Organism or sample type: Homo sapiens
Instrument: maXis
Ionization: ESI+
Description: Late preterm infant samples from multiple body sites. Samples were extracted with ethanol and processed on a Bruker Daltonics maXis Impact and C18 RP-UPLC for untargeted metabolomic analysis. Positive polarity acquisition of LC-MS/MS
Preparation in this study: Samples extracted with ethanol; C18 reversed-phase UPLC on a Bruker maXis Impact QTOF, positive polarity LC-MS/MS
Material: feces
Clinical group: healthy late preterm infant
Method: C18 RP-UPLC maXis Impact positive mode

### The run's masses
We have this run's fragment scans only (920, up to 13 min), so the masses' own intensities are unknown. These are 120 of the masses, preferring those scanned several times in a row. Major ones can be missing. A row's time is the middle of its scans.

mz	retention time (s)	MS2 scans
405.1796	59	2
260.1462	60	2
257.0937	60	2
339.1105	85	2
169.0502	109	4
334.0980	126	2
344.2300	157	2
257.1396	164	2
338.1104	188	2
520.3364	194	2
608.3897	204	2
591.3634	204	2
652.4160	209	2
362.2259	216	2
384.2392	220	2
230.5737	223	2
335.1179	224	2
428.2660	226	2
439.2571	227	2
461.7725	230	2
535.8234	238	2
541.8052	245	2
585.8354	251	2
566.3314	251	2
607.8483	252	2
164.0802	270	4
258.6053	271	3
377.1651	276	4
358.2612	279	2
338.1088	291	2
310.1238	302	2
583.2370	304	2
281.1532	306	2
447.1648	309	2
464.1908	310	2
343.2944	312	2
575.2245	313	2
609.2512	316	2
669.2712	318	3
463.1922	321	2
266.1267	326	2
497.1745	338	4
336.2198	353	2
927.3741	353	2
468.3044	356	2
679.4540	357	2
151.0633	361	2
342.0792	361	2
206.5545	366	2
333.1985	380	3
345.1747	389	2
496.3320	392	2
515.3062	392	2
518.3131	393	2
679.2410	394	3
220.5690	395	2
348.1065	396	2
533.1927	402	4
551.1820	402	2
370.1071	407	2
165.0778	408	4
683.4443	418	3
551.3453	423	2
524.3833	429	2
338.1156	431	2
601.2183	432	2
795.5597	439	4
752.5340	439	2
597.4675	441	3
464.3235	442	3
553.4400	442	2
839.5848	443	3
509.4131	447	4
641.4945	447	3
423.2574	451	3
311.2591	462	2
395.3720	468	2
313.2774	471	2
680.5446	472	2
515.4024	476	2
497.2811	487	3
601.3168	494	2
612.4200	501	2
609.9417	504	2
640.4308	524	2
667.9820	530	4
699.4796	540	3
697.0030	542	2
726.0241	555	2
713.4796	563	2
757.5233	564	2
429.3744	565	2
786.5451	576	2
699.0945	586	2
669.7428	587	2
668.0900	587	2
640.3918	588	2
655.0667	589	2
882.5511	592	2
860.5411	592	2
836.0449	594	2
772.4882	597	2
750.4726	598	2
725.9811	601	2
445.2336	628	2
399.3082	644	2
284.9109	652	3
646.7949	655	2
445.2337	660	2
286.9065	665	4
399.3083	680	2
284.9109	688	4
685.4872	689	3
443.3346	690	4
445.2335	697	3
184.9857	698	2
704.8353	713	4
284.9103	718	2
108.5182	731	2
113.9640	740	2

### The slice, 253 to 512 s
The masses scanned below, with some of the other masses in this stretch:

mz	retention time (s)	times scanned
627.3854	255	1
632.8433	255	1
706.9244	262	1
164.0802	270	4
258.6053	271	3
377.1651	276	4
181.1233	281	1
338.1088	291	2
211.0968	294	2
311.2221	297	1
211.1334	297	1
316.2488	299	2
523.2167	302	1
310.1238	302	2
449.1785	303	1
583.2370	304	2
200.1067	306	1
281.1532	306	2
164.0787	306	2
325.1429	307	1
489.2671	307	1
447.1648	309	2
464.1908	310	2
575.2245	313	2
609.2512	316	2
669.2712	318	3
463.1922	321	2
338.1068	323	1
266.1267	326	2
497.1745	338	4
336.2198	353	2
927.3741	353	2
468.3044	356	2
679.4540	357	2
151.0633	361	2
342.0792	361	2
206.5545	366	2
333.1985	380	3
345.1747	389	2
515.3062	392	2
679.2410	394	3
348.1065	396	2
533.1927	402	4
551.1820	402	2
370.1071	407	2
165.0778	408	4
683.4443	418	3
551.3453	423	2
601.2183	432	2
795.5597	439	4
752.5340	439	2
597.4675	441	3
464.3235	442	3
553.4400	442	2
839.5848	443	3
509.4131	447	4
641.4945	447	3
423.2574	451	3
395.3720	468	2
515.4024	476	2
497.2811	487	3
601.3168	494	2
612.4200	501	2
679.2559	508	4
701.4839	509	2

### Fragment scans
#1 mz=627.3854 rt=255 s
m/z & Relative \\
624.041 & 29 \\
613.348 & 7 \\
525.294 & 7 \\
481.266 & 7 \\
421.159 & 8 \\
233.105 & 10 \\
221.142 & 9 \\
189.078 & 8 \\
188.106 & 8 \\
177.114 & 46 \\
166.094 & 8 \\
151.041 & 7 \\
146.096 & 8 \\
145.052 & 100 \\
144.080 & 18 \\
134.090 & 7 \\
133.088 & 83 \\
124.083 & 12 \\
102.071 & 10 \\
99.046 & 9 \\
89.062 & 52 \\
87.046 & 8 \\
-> Fragments with one fitting formula: 89.062 C4H9O2+, 87.046 C4H7O2+. Often a marker: 89.062 (polyethylene glycol unit); isomers are possible.

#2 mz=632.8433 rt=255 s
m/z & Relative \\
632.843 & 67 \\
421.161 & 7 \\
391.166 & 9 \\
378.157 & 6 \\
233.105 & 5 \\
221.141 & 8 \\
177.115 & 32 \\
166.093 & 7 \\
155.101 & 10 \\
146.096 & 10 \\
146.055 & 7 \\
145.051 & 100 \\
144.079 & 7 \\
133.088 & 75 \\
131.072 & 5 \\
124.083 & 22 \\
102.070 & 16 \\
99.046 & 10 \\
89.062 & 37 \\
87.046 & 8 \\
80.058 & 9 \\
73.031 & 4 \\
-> Fragments with one fitting formula: 89.062 C4H9O2+, 87.046 C4H7O2+. Often a marker: 89.062 (polyethylene glycol unit); isomers are possible.

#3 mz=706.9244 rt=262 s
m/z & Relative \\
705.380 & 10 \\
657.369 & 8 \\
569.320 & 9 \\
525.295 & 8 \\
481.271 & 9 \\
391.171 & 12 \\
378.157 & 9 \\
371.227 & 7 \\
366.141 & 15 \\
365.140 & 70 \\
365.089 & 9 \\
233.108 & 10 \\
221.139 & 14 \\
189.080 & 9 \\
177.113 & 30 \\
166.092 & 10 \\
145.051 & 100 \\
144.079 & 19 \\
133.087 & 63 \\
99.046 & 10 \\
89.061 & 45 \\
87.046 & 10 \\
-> Fragments with one fitting formula: 89.061 C4H9O2+, 87.046 C4H7O2+. Often a marker: 89.061 (polyethylene glycol unit); isomers are possible.

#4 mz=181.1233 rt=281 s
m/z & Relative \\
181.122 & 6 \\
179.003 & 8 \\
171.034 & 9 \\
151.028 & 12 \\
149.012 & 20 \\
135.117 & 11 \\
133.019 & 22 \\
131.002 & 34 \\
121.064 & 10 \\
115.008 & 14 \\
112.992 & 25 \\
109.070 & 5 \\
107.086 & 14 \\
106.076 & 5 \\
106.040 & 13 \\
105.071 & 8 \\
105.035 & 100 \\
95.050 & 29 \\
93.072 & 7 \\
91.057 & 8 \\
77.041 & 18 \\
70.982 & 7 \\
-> Ion formula probably C11H17O2+. Much of the strong signal is not assigned to this ion.

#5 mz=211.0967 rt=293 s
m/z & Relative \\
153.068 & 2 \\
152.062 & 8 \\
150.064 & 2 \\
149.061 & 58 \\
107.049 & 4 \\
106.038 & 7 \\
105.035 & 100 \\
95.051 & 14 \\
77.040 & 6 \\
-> [M+H]+ of C11H14O4, probably 2-(2-Hydroxyethoxy)ethyl benzoate, O=C(OCCOCCO)c1ccccc1. Class: Benzene and substituted derivatives.
Possible structures for C11H14O4 [M+H]+ (probability): 2-(2-Hydroxyethoxy)ethyl benzoate, O=C(OCCOCCO)c1ccccc1: 74% | other: 26%
Peak formulas, by exact mass: 149.061 = C9H9O2+ | 107.049 = C7H7O+ | 105.035 = C7H5O+ benzoyl | 95.051 = C6H7O+ | 77.040 = C6H5+ phenyl

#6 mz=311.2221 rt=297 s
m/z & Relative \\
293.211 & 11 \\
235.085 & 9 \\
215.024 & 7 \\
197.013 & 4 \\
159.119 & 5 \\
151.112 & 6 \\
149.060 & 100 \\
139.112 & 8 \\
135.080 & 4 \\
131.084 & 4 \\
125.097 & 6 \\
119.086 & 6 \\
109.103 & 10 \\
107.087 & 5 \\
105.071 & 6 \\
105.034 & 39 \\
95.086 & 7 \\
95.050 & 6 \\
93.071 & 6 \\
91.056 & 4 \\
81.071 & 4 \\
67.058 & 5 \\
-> Likely formula C18H30O4 ([M+H]+, ion C18H31O4+).
Peak formulas, by exact mass: 293.211 = C18H29O3+ | 159.119 = C12H15+ | 151.112 = C10H15O+ | 149.060 = C9H9O2+ | 139.112 = C9H15O+ | 125.097 = C8H13O+ | 119.086 = C9H11+ | 109.103 = C8H13+ | 107.087 = C8H11+ | 105.071 = C8H9+ | 105.034 = C7H5O+ | 95.086 = C7H11+ | 95.050 = C6H7O+ | 93.071 = C7H9+ | 91.056 = C7H7+ | 81.071 = C6H9+

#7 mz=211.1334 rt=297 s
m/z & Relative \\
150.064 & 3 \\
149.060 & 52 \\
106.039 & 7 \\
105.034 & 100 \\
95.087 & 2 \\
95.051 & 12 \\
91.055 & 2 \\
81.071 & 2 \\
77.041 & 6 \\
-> Likely formula C12H18O3 ([M+H]+, ion C12H19O3+). A better scan would help confirm this.
Peak formulas, by exact mass: 149.060 = C9H9O2+ | 105.034 = C7H5O+ | 95.051 = C6H7O+

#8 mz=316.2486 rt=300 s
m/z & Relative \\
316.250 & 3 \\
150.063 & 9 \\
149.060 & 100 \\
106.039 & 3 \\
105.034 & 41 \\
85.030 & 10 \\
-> Ion formula probably C17H34NO4+.
Peak formulas, by exact mass: 316.250 = precursor | 149.060 = C9H9O2+ | 105.034 = C7H5O+ | 85.030 = C4H5O2+

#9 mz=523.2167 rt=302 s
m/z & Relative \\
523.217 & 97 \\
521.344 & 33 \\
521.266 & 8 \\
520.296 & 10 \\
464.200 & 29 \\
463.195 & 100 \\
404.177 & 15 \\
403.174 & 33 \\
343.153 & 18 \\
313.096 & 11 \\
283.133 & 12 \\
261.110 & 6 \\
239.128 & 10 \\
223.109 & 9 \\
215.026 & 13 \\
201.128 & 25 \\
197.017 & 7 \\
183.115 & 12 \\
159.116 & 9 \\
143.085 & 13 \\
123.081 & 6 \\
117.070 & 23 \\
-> Likely formula C24H36O11 ([M+Na]+, ion C24H36NaO11+).
Peak formulas, by exact mass: 523.217 = precursor | 463.195 = C22H32NaO9+ | 343.153 = C18H24NaO5+ | 313.096 = C14H17O8+ | 261.110 = C13H18NaO4+ | 223.109 = C14H16NaO+

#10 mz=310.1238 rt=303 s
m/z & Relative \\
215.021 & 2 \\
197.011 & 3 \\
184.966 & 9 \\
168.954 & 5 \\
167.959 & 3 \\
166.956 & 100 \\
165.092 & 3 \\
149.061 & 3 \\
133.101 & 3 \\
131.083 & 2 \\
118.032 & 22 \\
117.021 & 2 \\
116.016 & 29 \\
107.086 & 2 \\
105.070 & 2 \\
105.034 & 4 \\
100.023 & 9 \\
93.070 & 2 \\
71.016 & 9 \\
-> Ion formula probably C12H25NO4PS+.
Possible structures for C12H24NO4PS [M+H]+ (probability): CCCCOP(=O)(OCCCC)SC=CC(=O)NC (in silico): 13% | other: 87%
Peak formulas, by exact mass: 166.956 = C3H4O4PS+ | 118.032 = C4H8NOS+ | 116.016 = C4H6NOS+ | 105.034 = C7H5O+ | 100.023 = C4H6NS+

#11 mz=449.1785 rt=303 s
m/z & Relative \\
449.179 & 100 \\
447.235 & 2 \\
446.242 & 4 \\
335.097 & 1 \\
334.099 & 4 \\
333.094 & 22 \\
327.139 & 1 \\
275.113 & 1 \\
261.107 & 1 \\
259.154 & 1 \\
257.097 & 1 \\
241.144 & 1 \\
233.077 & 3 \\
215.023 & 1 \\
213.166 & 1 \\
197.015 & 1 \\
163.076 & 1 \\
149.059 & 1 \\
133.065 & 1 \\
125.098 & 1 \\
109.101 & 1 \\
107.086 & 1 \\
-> Ion formula probably C21H30NaO9+. A better scan would help confirm this.
Peak formulas, by exact mass: 449.179 = precursor | 333.094 = C15H18NaO7+ | 233.077 = C11H14NaO4+ | 163.076 = C10H11O2+ | 107.086 = C8H11+

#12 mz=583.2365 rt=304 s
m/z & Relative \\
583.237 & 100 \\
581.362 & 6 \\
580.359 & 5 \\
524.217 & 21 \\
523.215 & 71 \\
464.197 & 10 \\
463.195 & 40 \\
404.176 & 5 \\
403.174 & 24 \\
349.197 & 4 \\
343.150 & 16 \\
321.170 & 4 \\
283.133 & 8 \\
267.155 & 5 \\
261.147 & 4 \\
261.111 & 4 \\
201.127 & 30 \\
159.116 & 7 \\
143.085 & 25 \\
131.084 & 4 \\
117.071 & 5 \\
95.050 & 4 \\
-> Ion formula probably C26H40NaO13+.
Peak formulas, by exact mass: 583.237 = precursor | 523.215 = C24H36NaO11+ | 403.174 = C20H28NaO7+ | 349.197 = C18H30NaO5+ | 343.150 = C18H24NaO5+ | 117.071 = C9H9+ | 95.050 = C6H7O+

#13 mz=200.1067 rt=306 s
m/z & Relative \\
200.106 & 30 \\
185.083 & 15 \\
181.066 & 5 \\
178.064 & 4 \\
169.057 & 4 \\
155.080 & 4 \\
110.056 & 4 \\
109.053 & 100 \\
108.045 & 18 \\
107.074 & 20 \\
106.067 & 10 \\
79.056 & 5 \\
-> [M+H]+ of C13H13NO; a weak lead is 3-(4-methylanilino)phenol, Cc1ccc(Nc2cccc(O)c2)cc1 or something close to it. Class: Benzene and substituted derivatives.
Peak formulas, by exact mass: 200.106 = precursor | 108.045 = C6H6NO+ | 106.067 = C7H8N+ | 79.056 = C6H7+

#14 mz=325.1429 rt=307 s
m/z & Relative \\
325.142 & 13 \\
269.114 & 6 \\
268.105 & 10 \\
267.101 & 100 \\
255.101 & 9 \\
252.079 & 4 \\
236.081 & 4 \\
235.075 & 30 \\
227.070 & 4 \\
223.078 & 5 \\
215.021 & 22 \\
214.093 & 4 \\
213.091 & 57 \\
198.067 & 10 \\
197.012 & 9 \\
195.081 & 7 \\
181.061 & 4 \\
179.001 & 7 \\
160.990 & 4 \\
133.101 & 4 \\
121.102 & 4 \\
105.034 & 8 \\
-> Likely formula C20H20O4 ([M+H]+, ion C20H21O4+).
Peak formulas, by exact mass: 325.142 = precursor | 267.101 = C17H15O3+ | 255.101 = C16H15O3+ | 235.075 = C16H11O2+ | 227.070 = C14H11O3+ | 223.078 = C15H11O2+ | 213.091 = C14H13O2+ | 195.081 = C14H11O+ | 133.101 = C10H13+ | 105.034 = C7H5O+

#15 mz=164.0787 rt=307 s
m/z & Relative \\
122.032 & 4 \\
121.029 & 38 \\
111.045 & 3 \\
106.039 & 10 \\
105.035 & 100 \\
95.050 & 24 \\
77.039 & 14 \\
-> Composition C10H11O2+; not identified further. The selected precursor is its M+1 isotope peak.

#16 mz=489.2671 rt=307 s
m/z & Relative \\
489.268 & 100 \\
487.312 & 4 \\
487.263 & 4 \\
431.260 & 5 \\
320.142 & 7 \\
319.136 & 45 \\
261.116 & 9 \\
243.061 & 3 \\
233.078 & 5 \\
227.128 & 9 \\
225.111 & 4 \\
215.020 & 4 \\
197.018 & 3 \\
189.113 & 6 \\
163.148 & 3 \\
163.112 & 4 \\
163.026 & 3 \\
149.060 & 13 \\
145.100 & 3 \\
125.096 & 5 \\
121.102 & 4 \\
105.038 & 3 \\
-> Likely formula C22H42O10 ([M+Na]+, ion C22H42NaO10+). A better scan would help confirm this.
Peak formulas, by exact mass: 431.260 = C20H40NaO8+ | 319.136 = C12H24NaO8+ | 261.116 = C15H17O4+ | 215.020 = C8H7O7+ | 189.113 = C9H17O4+ | 163.112 = C11H15O+ | 163.026 = C5H7O6+ | 121.102 = C9H13+

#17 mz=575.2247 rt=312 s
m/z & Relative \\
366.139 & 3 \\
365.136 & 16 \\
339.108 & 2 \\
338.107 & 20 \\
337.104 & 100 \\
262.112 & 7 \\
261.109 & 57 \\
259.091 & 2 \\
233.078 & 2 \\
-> Ion formula probably C31H36NaO9+.
Peak formulas, by exact mass: 365.136 = C20H22NaO5+ | 337.104 = C18H18NaO5+ | 261.109 = C13H18NaO4+

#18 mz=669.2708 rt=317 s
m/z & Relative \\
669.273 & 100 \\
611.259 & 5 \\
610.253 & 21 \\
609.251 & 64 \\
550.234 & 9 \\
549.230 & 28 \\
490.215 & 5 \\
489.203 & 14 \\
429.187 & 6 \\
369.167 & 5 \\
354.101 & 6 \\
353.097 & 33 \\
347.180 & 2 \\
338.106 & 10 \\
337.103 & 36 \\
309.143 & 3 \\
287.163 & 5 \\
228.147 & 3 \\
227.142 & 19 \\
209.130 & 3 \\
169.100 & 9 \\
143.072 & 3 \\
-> Ion formula probably C30H46NaO15+. A better scan would help confirm this.
Peak formulas, by exact mass: 669.273 = precursor | 609.251 = C28H42NaO13+ | 489.203 = C22H33O12+ | 429.187 = C22H30NaO7+ | 369.167 = C20H26NaO5+ | 143.072 = C7H11O3+

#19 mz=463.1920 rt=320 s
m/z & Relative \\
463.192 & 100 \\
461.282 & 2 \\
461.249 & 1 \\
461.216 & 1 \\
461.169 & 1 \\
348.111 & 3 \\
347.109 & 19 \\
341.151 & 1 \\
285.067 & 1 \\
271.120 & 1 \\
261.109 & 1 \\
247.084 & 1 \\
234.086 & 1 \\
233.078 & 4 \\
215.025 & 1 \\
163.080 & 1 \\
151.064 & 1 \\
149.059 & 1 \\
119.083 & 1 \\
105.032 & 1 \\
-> Likely formula C22H32O9 ([M+Na]+, ion C22H32NaO9+).
Peak formulas, by exact mass: 463.192 = precursor | 347.109 = C16H20NaO7+ | 261.109 = C13H18NaO4+ | 233.078 = C11H14NaO4+ | 105.032 = C5H6NaO+

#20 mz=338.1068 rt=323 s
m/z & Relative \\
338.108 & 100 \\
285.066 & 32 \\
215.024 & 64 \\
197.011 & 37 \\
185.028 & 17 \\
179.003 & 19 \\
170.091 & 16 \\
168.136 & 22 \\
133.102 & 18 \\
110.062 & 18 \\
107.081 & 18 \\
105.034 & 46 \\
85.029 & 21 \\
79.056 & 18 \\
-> Ion formula probably C18H18NaO5+. The selected precursor is its M+1 isotope peak.

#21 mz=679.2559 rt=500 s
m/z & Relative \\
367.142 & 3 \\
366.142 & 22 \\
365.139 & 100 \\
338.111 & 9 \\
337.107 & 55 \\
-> Tentative formulas, best first: C33H43O15+ 0.17; C28H43N2O17+ 0.09.

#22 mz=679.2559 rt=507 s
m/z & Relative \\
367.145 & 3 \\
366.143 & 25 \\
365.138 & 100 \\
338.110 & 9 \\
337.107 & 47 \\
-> Tentative formulas, best first: C33H43O15+ 0.19; C28H43N2O17+ 0.12; C40H39O10+ 0.08.

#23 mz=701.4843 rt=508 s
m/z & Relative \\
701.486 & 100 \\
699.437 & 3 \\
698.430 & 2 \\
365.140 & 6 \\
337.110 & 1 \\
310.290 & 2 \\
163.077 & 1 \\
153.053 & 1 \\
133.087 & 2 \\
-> Ion formula probably C36H70NaO11+. A better scan would help confirm this.

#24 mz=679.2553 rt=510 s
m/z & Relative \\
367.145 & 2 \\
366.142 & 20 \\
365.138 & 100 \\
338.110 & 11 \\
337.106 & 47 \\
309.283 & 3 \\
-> Tentative formulas, best first: C33H43O15+ 0.15; C28H43N2O17+ 0.10; C40H39O10+ 0.09.

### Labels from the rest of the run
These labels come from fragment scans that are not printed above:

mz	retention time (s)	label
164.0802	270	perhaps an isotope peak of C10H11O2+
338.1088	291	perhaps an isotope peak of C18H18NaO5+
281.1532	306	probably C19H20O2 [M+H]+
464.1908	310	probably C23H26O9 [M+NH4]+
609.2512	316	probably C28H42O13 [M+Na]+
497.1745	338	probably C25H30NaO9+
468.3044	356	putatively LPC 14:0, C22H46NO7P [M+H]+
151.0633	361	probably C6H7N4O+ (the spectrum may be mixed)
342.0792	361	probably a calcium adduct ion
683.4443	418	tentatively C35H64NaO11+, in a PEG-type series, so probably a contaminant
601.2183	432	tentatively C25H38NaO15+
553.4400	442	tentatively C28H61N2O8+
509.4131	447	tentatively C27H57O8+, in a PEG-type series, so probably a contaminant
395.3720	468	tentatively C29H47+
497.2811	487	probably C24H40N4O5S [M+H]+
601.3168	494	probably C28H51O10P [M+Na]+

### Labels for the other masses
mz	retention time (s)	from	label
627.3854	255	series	probably a PEG-type polymer or detergent, in a series 44.026 Da apart in neutral mass
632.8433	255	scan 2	unlabelled
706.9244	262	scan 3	unlabelled
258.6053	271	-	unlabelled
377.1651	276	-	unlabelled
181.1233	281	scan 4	tentatively C11H17O2+ (the spectrum may be mixed)
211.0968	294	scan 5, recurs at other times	likely 2-(2-Hydroxyethoxy)ethyl benzoate, C11H14O4 [M+H]+, usually a lab contaminant (perhaps background, or a peak's tail)
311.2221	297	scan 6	probably C18H30O4 [M+H]+
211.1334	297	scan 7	probably C12H18O3 [M+H]+
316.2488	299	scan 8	tentatively C17H34NO4+
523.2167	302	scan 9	probably C24H36O11 [M+Na]+
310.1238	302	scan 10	tentatively C12H25NO4PS+
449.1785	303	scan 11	tentatively C21H30NaO9+
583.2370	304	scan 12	tentatively C26H40NaO13+
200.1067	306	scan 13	tentatively 3-(4-methylanilino)phenol or an isomer, C13H13NO [M+H]+
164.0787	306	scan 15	perhaps an isotope peak of C10H11O2+
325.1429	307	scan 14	probably C20H20O4 [M+H]+
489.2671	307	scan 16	probably C22H42O10 [M+Na]+
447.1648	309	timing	probably [M+H]+ of the molecule that gives 464.1908 (C23H26O9)
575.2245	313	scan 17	tentatively C31H36NaO9+
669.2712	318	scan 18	tentatively C30H46NaO15+
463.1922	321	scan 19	probably C22H32O9 [M+Na]+
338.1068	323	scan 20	perhaps an isotope peak of C18H18NaO5+
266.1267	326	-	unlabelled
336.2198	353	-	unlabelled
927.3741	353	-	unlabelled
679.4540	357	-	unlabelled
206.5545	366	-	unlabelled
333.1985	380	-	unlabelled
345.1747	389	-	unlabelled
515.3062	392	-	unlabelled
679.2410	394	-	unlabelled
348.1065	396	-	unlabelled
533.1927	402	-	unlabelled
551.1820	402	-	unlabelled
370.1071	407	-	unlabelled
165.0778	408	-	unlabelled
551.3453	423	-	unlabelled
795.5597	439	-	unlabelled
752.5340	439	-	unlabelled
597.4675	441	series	probably a PEG-type polymer or detergent, in a series 44.026 Da apart in neutral mass
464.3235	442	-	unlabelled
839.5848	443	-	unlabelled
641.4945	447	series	probably a PEG-type polymer or detergent, in a series 44.026 Da apart in neutral mass
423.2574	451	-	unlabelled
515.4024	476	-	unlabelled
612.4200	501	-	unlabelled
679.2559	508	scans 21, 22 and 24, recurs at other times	unlabelled (perhaps background, or a peak's tail)
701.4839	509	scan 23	tentatively C36H70NaO11+

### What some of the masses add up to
- At 310 s, 2 masses probably come from one molecule, C23H26O9: 464.1908 [M+NH4]+ and 447.1648 [M+H]+.